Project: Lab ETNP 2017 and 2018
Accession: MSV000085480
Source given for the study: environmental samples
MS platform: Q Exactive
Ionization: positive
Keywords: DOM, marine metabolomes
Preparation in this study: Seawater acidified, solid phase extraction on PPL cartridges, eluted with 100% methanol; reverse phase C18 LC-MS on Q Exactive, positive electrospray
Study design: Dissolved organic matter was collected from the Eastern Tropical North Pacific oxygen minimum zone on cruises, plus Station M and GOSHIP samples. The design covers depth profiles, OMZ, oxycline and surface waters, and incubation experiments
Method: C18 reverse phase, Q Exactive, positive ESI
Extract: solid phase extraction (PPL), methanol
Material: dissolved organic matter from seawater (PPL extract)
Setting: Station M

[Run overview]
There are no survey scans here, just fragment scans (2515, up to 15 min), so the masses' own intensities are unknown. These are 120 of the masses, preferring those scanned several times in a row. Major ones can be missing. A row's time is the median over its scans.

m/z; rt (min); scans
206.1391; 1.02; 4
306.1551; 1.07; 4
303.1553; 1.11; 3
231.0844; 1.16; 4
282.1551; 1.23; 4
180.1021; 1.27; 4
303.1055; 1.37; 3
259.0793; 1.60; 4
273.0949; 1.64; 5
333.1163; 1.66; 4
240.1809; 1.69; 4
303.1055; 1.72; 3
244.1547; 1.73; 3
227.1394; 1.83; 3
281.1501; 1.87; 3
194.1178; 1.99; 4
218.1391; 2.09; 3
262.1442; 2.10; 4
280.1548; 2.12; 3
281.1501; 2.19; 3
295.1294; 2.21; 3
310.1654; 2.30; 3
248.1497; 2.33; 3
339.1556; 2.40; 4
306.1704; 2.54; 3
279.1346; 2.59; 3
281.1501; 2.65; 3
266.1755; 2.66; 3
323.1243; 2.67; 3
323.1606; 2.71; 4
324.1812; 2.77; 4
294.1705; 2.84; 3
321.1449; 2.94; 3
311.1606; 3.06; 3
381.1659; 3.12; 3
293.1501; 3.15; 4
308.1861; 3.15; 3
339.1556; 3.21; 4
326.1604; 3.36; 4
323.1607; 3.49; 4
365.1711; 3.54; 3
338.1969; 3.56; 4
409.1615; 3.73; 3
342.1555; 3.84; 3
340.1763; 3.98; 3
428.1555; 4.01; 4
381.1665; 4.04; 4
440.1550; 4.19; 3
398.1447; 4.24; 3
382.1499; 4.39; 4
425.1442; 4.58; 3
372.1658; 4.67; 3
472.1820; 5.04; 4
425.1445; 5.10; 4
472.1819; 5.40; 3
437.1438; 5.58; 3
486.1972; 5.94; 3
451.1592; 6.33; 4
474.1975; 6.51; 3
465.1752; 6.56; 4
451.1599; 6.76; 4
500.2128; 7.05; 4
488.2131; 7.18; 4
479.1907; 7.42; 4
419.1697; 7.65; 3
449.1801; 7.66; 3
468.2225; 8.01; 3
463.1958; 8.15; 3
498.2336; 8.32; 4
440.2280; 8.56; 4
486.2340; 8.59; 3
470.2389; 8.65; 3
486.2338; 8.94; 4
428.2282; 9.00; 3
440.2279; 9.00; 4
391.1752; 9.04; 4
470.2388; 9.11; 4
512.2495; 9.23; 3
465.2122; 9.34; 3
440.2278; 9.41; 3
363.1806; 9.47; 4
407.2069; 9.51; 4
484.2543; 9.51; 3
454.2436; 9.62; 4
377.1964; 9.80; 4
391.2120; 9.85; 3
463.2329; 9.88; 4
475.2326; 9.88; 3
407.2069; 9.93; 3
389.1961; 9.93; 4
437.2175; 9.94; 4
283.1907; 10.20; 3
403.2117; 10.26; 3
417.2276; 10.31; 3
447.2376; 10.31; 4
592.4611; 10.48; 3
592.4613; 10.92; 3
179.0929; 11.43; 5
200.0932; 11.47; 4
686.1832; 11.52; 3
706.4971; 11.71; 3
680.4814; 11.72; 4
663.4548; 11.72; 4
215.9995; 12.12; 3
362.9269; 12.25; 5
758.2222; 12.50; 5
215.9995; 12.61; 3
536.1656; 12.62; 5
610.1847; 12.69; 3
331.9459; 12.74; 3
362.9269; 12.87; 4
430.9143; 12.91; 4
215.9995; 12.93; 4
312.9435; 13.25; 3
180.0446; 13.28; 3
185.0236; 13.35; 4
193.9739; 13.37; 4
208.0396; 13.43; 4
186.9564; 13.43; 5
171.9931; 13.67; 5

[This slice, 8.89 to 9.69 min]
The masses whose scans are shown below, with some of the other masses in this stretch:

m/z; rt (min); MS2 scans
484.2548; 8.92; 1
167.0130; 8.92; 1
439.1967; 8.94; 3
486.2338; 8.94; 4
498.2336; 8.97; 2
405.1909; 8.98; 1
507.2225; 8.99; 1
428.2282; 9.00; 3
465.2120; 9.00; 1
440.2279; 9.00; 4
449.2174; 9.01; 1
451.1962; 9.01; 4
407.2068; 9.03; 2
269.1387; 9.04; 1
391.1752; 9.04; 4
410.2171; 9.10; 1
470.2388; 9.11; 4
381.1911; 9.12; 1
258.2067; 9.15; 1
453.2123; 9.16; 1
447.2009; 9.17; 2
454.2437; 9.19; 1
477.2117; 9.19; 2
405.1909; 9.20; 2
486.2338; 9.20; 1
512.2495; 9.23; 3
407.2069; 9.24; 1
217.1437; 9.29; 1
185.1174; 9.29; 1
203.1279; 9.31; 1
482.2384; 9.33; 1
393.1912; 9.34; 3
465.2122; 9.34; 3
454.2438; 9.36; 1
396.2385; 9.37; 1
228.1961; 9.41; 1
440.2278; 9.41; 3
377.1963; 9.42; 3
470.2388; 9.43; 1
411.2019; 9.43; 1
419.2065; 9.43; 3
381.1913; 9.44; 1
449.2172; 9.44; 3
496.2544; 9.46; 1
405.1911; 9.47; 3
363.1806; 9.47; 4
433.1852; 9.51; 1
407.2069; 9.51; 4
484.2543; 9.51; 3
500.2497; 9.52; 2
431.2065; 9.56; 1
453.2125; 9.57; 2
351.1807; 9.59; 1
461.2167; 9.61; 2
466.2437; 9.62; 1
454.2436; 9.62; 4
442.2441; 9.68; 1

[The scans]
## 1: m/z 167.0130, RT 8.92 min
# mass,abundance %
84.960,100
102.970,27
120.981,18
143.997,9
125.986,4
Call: Reads as inorganic or metal-containing ion.

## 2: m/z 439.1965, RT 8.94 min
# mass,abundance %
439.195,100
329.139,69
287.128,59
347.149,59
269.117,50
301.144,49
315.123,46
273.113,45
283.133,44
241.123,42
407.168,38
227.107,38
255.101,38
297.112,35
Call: C22H31O9+; most likely C22H30O9 as [M+H]+. No structure assigned.
Peak assignments:
- m/z 439.195 precursor
- m/z 347.149 C19H23O6+
- m/z 329.139 C19H21O5+
- m/z 301.144 C18H21O4+
- m/z 287.128 C17H19O4+
- m/z 273.113 C16H17O4+
- m/z 241.123 C16H17O2+
- m/z 227.107 C15H15O2+

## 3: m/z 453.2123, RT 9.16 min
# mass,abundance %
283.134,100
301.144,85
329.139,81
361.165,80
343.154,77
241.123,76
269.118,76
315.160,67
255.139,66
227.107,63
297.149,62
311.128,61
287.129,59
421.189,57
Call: The ion is C23H33O9+.
Peak assignments:
- m/z 361.165 C20H25O6+
- m/z 343.154 C20H23O5+
- m/z 315.160 C19H23O4+
- m/z 301.144 C18H21O4+
- m/z 287.129 C17H19O4+
- m/z 255.139 C17H19O2+
- m/z 241.123 C16H17O2+
- m/z 227.107 C15H15O2+

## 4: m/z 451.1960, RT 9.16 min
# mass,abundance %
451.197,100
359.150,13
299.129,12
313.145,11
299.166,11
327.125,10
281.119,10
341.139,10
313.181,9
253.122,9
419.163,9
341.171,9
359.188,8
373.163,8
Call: Ion formula probably C23H31O9+. A better scan would help confirm this.
Peak assignments:
- m/z 451.197 precursor
- m/z 359.150 C20H23O6+
- m/z 341.139 C20H21O5+
- m/z 313.181 C20H25O3+
- m/z 313.145 C19H21O4+
- m/z 299.166 C19H23O3+
- m/z 299.129 C18H19O4+
- m/z 253.122 C17H17O2+

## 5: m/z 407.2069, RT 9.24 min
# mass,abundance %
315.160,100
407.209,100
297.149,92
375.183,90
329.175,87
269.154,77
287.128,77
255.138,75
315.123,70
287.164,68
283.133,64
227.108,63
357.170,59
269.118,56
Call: C22H31O7+; most likely C22H30O7 as [M+H]+. No structure assigned.
Peak assignments:
- m/z 407.209 precursor
- m/z 357.170 C21H25O5+
- m/z 329.175 C20H25O4+
- m/z 315.160 C19H23O4+
- m/z 297.149 C19H21O3+
- m/z 287.164 C18H23O3+
- m/z 287.128 C17H19O4+
- m/z 269.154 C18H21O2+
- m/z 255.138 C17H19O2+
- m/z 227.108 C15H15O2+

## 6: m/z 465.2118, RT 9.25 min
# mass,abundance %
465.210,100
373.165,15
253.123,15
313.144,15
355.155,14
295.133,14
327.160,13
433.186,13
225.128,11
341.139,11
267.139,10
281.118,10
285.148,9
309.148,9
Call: C24H33O9+; most likely C24H32O9 as [M+H]+. No structure assigned.
Peak assignments:
- m/z 465.210 precursor
- m/z 433.186 C23H29O8+
- m/z 373.165 C21H25O6+
- m/z 355.155 C21H23O5+
- m/z 327.160 C20H23O4+
- m/z 313.144 C19H21O4+
- m/z 285.148 C18H21O3+
- m/z 267.139 C18H19O2+
- m/z 253.123 C17H17O2+
- m/z 225.128 C16H17O+

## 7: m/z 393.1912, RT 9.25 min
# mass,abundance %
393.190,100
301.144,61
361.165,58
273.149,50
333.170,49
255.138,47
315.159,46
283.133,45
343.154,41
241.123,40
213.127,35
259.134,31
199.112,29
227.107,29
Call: The ion is C21H29O7+.
Peak assignments:
- m/z 393.190 precursor
- m/z 361.165 C20H25O6+
- m/z 343.154 C20H23O5+
- m/z 333.170 C19H25O5+
- m/z 315.159 C19H23O4+
- m/z 301.144 C18H21O4+
- m/z 283.133 C18H19O3+
- m/z 273.149 C17H21O3+
- m/z 259.134 C16H19O3+
- m/z 255.138 C17H19O2+
- m/z 241.123 C16H17O2+
- m/z 227.107 C15H15O2+
- m/z 213.127 C15H17O+
- m/z 199.112 C14H15O+

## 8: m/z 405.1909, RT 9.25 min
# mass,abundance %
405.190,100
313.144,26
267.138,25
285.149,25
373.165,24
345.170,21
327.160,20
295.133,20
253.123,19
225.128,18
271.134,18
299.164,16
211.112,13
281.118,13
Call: The ion is C22H29O7+.
Peak assignments:
- m/z 405.190 precursor
- m/z 373.165 C21H25O6+
- m/z 345.170 C20H25O5+
- m/z 327.160 C20H23O4+
- m/z 313.144 C19H21O4+
- m/z 299.164 C19H23O3+
- m/z 295.133 C19H19O3+
- m/z 285.149 C18H21O3+
- m/z 271.134 C17H19O3+
- m/z 267.138 C18H19O2+
- m/z 253.123 C17H17O2+
- m/z 225.128 C16H17O+
- m/z 211.112 C15H15O+

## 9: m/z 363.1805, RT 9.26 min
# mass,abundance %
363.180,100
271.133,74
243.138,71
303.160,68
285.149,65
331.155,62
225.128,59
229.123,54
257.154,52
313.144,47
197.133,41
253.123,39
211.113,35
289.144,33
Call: The ion is C20H27O6+.
Peak assignments:
- m/z 363.180 precursor
- m/z 331.155 C19H23O5+
- m/z 313.144 C19H21O4+
- m/z 303.160 C18H23O4+
- m/z 289.144 C17H21O4+
- m/z 285.149 C18H21O3+
- m/z 271.133 C17H19O3+
- m/z 257.154 C17H21O2+
- m/z 253.123 C17H17O2+
- m/z 243.138 C16H19O2+
- m/z 229.123 C15H17O2+
- m/z 225.128 C16H17O+
- m/z 211.113 C15H15O+
- m/z 197.133 C15H17+

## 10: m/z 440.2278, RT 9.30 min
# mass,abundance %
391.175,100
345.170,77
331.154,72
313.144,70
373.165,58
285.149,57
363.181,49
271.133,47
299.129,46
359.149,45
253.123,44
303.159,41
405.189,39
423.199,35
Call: C22H34NO8+; most likely C22H30O8 as [M+NH4]+. No structure assigned.
Peak assignments:
- m/z 391.175 C21H27O7+
- m/z 373.165 C21H25O6+
- m/z 363.181 C20H27O6+
- m/z 359.149 C20H23O6+
- m/z 345.170 C20H25O5+
- m/z 331.154 C19H23O5+
- m/z 313.144 C19H21O4+
- m/z 303.159 C18H23O4+

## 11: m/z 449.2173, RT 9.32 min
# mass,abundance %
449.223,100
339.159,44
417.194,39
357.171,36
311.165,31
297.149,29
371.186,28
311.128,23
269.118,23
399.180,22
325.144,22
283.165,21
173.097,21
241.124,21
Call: The ion is C24H33O8+.
Peak assignments:
- m/z 449.223 precursor
- m/z 399.180 C23H27O6+
- m/z 371.186 C22H27O5+
- m/z 357.171 C21H25O5+
- m/z 339.159 C21H23O4+
- m/z 311.165 C20H23O3+
- m/z 297.149 C19H21O3+
- m/z 269.118 C17H17O3+
- m/z 241.124 C16H17O2+
- m/z 173.097 C12H13O+

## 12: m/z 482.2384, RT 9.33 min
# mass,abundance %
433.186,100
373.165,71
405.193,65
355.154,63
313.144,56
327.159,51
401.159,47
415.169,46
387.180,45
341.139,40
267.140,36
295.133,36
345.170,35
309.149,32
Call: Elutes with scan 6, and the two masses fit one molecule, C24H32O9, as [M+H]+ there and [M+NH4]+ here. The ion is then C24H36NO9+.
Peak assignments:
- m/z 433.186 C23H29O8+
- m/z 401.159 C22H25O7+
- m/z 387.180 C22H27O6+
- m/z 373.165 C21H25O6+
- m/z 355.154 C21H23O5+
- m/z 345.170 C20H25O5+

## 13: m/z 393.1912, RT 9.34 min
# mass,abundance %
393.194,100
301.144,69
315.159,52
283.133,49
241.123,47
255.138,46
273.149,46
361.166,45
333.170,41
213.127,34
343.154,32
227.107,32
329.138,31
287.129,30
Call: The ion is C21H29O7+.
Peak assignments:
- m/z 393.194 precursor
- m/z 361.166 C20H25O6+
- m/z 343.154 C20H23O5+
- m/z 333.170 C19H25O5+
- m/z 329.138 C19H21O5+
- m/z 315.159 C19H23O4+
- m/z 301.144 C18H21O4+
- m/z 287.129 C17H19O4+
- m/z 283.133 C18H19O3+
- m/z 273.149 C17H21O3+
- m/z 255.138 C17H19O2+
- m/z 241.123 C16H17O2+
- m/z 227.107 C15H15O2+
- m/z 213.127 C15H17O+

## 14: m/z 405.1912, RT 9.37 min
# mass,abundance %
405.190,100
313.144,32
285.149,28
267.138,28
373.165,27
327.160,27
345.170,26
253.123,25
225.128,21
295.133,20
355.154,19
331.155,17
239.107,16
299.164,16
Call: Elutes with scan 10, and together they fit one molecule, C22H30O8, as [M+NH4]+ there and [M+H-H2O]+ here. The ion is then C22H29O7+.
Peak assignments:
- m/z 405.190 precursor
- m/z 373.165 C21H25O6+
- m/z 355.154 C21H23O5+
- m/z 345.170 C20H25O5+
- m/z 331.155 C19H23O5+
- m/z 327.160 C20H23O4+
- m/z 313.144 C19H21O4+
- m/z 299.164 C19H23O3+
- m/z 295.133 C19H19O3+
- m/z 285.149 C18H21O3+
- m/z 267.138 C18H19O2+
- m/z 253.123 C17H17O2+
- m/z 239.107 C16H15O2+
- m/z 225.128 C16H17O+

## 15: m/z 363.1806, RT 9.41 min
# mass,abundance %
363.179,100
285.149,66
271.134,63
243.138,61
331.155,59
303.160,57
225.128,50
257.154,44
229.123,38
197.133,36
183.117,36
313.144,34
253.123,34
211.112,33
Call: The ion is C20H27O6+.
Peak assignments:
- m/z 363.179 precursor
- m/z 331.155 C19H23O5+
- m/z 313.144 C19H21O4+
- m/z 303.160 C18H23O4+
- m/z 285.149 C18H21O3+
- m/z 271.134 C17H19O3+
- m/z 257.154 C17H21O2+
- m/z 253.123 C17H17O2+
- m/z 243.138 C16H19O2+
- m/z 229.123 C15H17O2+
- m/z 225.128 C16H17O+
- m/z 211.112 C15H15O+
- m/z 197.133 C15H17+
- m/z 183.117 C14H15+

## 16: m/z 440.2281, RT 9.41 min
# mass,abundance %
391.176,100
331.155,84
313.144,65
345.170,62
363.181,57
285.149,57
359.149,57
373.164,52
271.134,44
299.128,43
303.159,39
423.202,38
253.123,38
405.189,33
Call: C22H34NO8+; most likely C22H30O8 as [M+NH4]+. No structure assigned.
Peak assignments:
- m/z 423.202 C22H31O8+
- m/z 391.176 C21H27O7+
- m/z 373.164 C21H25O6+
- m/z 363.181 C20H27O6+
- m/z 359.149 C20H23O6+
- m/z 345.170 C20H25O5+
- m/z 331.155 C19H23O5+
- m/z 313.144 C19H21O4+
- m/z 303.159 C18H23O4+

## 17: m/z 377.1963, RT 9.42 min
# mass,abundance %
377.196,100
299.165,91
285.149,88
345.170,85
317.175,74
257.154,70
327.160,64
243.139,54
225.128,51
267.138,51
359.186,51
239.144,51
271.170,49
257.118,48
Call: The ion is C21H29O6+.
Peak assignments:
- m/z 377.196 precursor
- m/z 359.186 C21H27O5+
- m/z 345.170 C20H25O5+
- m/z 327.160 C20H23O4+
- m/z 317.175 C19H25O4+
- m/z 299.165 C19H23O3+
- m/z 285.149 C18H21O3+
- m/z 271.170 C18H23O2+
- m/z 267.138 C18H19O2+
- m/z 257.154 C17H21O2+
- m/z 257.118 C16H17O3+
- m/z 243.139 C16H19O2+
- m/z 239.144 C17H19O+
- m/z 225.128 C16H17O+

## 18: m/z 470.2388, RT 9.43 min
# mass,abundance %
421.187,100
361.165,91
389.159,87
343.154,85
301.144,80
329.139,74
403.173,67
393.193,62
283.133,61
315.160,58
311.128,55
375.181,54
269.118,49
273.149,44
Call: The ion is C23H36NO9+.
Peak assignments:
- m/z 421.187 C22H29O8+
- m/z 389.159 C21H25O7+
- m/z 375.181 C21H27O6+
- m/z 361.165 C20H25O6+
- m/z 343.154 C20H23O5+
- m/z 273.149 C17H21O3+

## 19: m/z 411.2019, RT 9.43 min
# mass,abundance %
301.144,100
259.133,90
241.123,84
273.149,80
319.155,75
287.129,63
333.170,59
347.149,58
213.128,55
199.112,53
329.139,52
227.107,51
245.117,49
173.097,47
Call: C21H31O8+; most likely C21H30O8 as [M+H]+. No structure assigned.
Peak assignments:
- m/z 347.149 C19H23O6+
- m/z 333.170 C19H25O5+
- m/z 329.139 C19H21O5+
- m/z 319.155 C18H23O5+
- m/z 301.144 C18H21O4+
- m/z 273.149 C17H21O3+
- m/z 259.133 C16H19O3+
- m/z 245.117 C15H17O3+
- m/z 213.128 C15H17O+
- m/z 199.112 C14H15O+
- m/z 173.097 C12H13O+

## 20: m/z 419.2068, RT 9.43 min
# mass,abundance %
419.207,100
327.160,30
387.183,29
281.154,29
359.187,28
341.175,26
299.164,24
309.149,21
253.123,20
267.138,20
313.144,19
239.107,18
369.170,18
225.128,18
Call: The ion is C23H31O7+.
Peak assignments:
- m/z 419.207 precursor
- m/z 369.170 C22H25O5+
- m/z 359.187 C21H27O5+
- m/z 341.175 C21H25O4+
- m/z 327.160 C20H23O4+
- m/z 313.144 C19H21O4+
- m/z 309.149 C20H21O3+
- m/z 299.164 C19H23O3+
- m/z 281.154 C19H21O2+
- m/z 267.138 C18H19O2+
- m/z 253.123 C17H17O2+
- m/z 239.107 C16H15O2+
- m/z 225.128 C16H17O+

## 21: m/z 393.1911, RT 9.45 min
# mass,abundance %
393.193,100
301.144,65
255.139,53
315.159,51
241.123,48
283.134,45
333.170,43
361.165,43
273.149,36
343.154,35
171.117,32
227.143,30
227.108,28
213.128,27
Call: The ion is C21H29O7+.
Peak assignments:
- m/z 393.193 precursor
- m/z 361.165 C20H25O6+
- m/z 343.154 C20H23O5+
- m/z 333.170 C19H25O5+
- m/z 315.159 C19H23O4+
- m/z 301.144 C18H21O4+
- m/z 283.134 C18H19O3+
- m/z 273.149 C17H21O3+
- m/z 255.139 C17H19O2+
- m/z 241.123 C16H17O2+
- m/z 227.143 C16H19O+
- m/z 227.108 C15H15O2+
- m/z 213.128 C15H17O+
- m/z 171.117 C13H15+

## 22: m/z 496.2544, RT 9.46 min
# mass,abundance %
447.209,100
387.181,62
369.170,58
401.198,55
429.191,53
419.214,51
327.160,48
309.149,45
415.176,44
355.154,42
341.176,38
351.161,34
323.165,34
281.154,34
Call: C25H38NO9+; most likely C25H34O9 as [M+NH4]+. No structure assigned.

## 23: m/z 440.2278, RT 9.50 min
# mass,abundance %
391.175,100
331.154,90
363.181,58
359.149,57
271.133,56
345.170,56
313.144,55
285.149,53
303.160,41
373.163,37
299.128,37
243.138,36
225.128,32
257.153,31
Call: C22H34NO8+; most likely C22H30O8 as [M+NH4]+. No structure assigned.
Peak assignments:
- m/z 391.175 C21H27O7+
- m/z 363.181 C20H27O6+
- m/z 359.149 C20H23O6+
- m/z 345.170 C20H25O5+
- m/z 331.154 C19H23O5+
- m/z 313.144 C19H21O4+
- m/z 303.160 C18H23O4+
- m/z 257.153 C17H21O2+
- m/z 243.138 C16H19O2+
- m/z 225.128 C16H17O+

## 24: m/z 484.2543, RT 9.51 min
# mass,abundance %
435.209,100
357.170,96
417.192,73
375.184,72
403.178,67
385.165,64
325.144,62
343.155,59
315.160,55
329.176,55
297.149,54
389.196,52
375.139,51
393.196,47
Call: The ion is C24H38NO9+.

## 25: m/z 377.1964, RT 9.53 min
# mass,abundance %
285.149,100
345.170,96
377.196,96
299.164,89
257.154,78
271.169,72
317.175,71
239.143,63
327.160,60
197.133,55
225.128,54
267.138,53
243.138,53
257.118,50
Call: The ion is C21H29O6+.
Peak assignments:
- m/z 377.196 precursor
- m/z 345.170 C20H25O5+
- m/z 327.160 C20H23O4+
- m/z 317.175 C19H25O4+
- m/z 299.164 C19H23O3+
- m/z 285.149 C18H21O3+
- m/z 271.169 C18H23O2+
- m/z 267.138 C18H19O2+
- m/z 257.154 C17H21O2+
- m/z 257.118 C16H17O3+
- m/z 243.138 C16H19O2+
- m/z 239.143 C17H19O+
- m/z 225.128 C16H17O+
- m/z 197.133 C15H17+

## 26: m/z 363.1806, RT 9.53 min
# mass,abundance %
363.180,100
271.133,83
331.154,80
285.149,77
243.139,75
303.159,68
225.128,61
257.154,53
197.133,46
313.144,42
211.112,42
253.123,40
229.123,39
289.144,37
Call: The ion is C20H27O6+.
Peak assignments:
- m/z 363.180 precursor
- m/z 331.154 C19H23O5+
- m/z 313.144 C19H21O4+
- m/z 303.159 C18H23O4+
- m/z 289.144 C17H21O4+
- m/z 285.149 C18H21O3+
- m/z 271.133 C17H19O3+
- m/z 257.154 C17H21O2+
- m/z 253.123 C17H17O2+
- m/z 243.139 C16H19O2+
- m/z 229.123 C15H17O2+
- m/z 225.128 C16H17O+
- m/z 211.112 C15H15O+
- m/z 197.133 C15H17+

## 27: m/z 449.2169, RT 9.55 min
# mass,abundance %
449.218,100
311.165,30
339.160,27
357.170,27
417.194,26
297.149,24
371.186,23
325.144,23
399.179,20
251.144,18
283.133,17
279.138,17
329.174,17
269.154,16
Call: C24H33O8+; most likely C24H32O8 as [M+H]+. No structure assigned.
Peak assignments:
- m/z 449.218 precursor
- m/z 371.186 C22H27O5+
- m/z 357.170 C21H25O5+
- m/z 339.160 C21H23O4+
- m/z 329.174 C20H25O4+
- m/z 311.165 C20H23O3+
- m/z 297.149 C19H21O3+
- m/z 283.133 C18H19O3+
- m/z 269.154 C18H21O2+
- m/z 251.144 C18H19O+

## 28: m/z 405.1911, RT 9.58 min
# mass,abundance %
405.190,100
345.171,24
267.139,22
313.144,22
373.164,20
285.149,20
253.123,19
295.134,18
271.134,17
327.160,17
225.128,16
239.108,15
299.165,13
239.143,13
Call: This mass peaks at the same time as that of scan 10, and the two masses fit one molecule, C22H30O8, as [M+NH4]+ there and [M+H-H2O]+ here. The ion is then C22H29O7+.
Peak assignments:
- m/z 405.190 precursor
- m/z 373.164 C21H25O6+
- m/z 345.171 C20H25O5+
- m/z 327.160 C20H23O4+
- m/z 313.144 C19H21O4+
- m/z 299.165 C19H23O3+
- m/z 295.134 C19H19O3+
- m/z 285.149 C18H21O3+
- m/z 271.134 C17H19O3+
- m/z 267.139 C18H19O2+
- m/z 253.123 C17H17O2+
- m/z 239.143 C17H19O+
- m/z 239.108 C16H15O2+
- m/z 225.128 C16H17O+

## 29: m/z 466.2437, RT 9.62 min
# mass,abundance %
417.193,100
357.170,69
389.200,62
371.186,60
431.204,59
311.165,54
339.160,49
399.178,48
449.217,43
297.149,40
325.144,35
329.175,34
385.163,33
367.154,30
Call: C24H36NO8+; most likely C24H32O8 as [M+NH4]+. No structure assigned.
Peak assignments:
- m/z 449.217 C24H33O8+
- m/z 417.193 C23H29O7+
- m/z 371.186 C22H27O5+
- m/z 367.154 C22H23O5+
- m/z 357.170 C21H25O5+
- m/z 339.160 C21H23O4+
- m/z 329.175 C20H25O4+

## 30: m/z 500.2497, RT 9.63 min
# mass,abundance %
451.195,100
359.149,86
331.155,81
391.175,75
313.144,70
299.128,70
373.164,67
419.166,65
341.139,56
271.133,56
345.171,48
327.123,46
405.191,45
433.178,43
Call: C24H38NO10+; most likely C24H34O10 as [M+NH4]+. No structure assigned.

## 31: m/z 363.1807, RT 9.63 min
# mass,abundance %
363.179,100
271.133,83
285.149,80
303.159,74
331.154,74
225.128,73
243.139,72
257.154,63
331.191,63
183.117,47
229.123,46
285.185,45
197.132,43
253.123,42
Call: The ion is C20H27O6+.
Peak assignments:
- m/z 363.179 precursor
- m/z 331.154 C19H23O5+
- m/z 303.159 C18H23O4+
- m/z 285.185 C19H25O2+
- m/z 285.149 C18H21O3+
- m/z 271.133 C17H19O3+
- m/z 257.154 C17H21O2+
- m/z 253.123 C17H17O2+
- m/z 243.139 C16H19O2+
- m/z 229.123 C15H17O2+
- m/z 225.128 C16H17O+
- m/z 197.132 C15H17+
- m/z 183.117 C14H15+

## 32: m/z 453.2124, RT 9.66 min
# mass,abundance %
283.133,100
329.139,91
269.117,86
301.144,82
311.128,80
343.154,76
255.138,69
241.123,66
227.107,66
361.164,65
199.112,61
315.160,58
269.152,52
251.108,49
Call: Ion formula probably C23H33O9+.
Peak assignments:
- m/z 361.164 C20H25O6+
- m/z 343.154 C20H23O5+
- m/z 315.160 C19H23O4+
- m/z 301.144 C18H21O4+
- m/z 255.138 C17H19O2+
- m/z 241.123 C16H17O2+
- m/z 227.107 C15H15O2+
- m/z 199.112 C14H15O+

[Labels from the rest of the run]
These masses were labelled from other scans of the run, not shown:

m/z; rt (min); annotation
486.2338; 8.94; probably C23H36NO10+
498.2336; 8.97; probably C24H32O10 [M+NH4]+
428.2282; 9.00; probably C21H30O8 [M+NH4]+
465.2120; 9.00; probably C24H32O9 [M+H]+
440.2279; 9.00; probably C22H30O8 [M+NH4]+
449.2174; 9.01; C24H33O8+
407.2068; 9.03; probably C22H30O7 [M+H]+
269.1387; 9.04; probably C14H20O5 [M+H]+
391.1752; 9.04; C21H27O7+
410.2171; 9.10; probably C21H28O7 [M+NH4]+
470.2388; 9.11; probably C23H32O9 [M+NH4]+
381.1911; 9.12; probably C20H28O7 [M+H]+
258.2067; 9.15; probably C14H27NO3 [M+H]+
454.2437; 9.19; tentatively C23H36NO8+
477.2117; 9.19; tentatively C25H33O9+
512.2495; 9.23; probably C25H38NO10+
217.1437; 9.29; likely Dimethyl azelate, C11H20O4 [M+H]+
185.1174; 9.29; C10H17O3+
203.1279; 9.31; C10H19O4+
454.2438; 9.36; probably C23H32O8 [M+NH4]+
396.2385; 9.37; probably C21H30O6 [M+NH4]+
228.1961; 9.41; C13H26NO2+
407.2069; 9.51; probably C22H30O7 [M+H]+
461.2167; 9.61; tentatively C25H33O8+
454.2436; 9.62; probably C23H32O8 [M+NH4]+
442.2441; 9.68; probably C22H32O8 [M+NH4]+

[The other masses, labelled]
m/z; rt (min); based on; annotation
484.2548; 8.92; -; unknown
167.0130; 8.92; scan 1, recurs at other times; probably an inorganic or metal-containing ion (perhaps background, or a peak's tail)
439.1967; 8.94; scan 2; probably C22H30O9 [M+H]+
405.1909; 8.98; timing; probably [M+H-H2O]+ of the molecule that gives 440.2279 (C22H30O8)
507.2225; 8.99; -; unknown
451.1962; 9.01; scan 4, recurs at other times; tentatively C23H31O9+ (perhaps background, or a peak's tail)
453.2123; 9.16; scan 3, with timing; probably [M+H]+ of the molecule that gives 470.2388 (C23H32O9)
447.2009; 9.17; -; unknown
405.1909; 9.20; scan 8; C22H29O7+
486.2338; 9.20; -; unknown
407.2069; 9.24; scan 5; probably C22H30O7 [M+H]+
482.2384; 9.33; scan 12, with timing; probably [M+NH4]+ of the molecule that gives 465.2122 (C24H32O9)
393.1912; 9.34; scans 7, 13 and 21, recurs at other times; C21H29O7+ (perhaps background, or a peak's tail)
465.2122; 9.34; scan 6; probably C24H32O9 [M+H]+
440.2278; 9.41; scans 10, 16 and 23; probably C22H30O8 [M+NH4]+
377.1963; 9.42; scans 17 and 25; C21H29O6+
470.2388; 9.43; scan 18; C23H36NO9+
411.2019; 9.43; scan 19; probably C21H30O8 [M+H]+
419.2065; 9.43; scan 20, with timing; probably [M+H-H2O]+ of the molecule that gives 454.2438 (C23H32O8)
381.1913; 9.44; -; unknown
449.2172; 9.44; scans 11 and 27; probably C24H32O8 [M+H]+
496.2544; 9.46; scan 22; probably C25H34O9 [M+NH4]+
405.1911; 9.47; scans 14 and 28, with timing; probably [M+H-H2O]+ of the molecule that gives 440.2278 (C22H30O8)
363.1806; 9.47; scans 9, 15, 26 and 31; C20H27O6+
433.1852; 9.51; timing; probably [M+Na]+ of the molecule that gives 411.2019 (C21H30O8)
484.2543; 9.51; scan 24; probably C24H38NO9+
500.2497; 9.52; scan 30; probably C24H34O10 [M+NH4]+
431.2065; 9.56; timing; probably [M+H-H2O]+ of the molecule that gives 466.2437 (C24H32O8)
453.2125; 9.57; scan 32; tentatively C23H33O9+
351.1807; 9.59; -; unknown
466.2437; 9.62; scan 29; probably C24H32O8 [M+NH4]+

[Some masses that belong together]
- At 9.00 min, 2 masses probably come from one molecule, C22H30O8: 440.2279 [M+NH4]+ and 405.1909 [M+H-H2O]+.
- At 9.11 min, 2 masses probably come from one molecule, C23H32O9: 470.2388 [M+NH4]+ and 453.2123 [M+H]+.
- At 9.34 min, 2 masses probably come from one molecule, C24H32O9: 465.2122 [M+H]+ and 482.2384 [M+NH4]+.
- At 9.36 min, 2 masses probably come from one molecule, C23H32O8: 454.2438 [M+NH4]+ and 419.2065 [M+H-H2O]+.
- At 9.41 min, 2 masses probably come from one molecule, C22H30O8: 440.2278 [M+NH4]+ and 405.1911 [M+H-H2O]+.
- At 9.43 min, 2 masses probably come from one molecule, C21H30O8: 411.2019 [M+H]+ and 433.1852 [M+Na]+.
- At 9.62 min, 2 masses probably come from one molecule, C24H32O8: 466.2437 [M+NH4]+ and 431.2065 [M+H-H2O]+.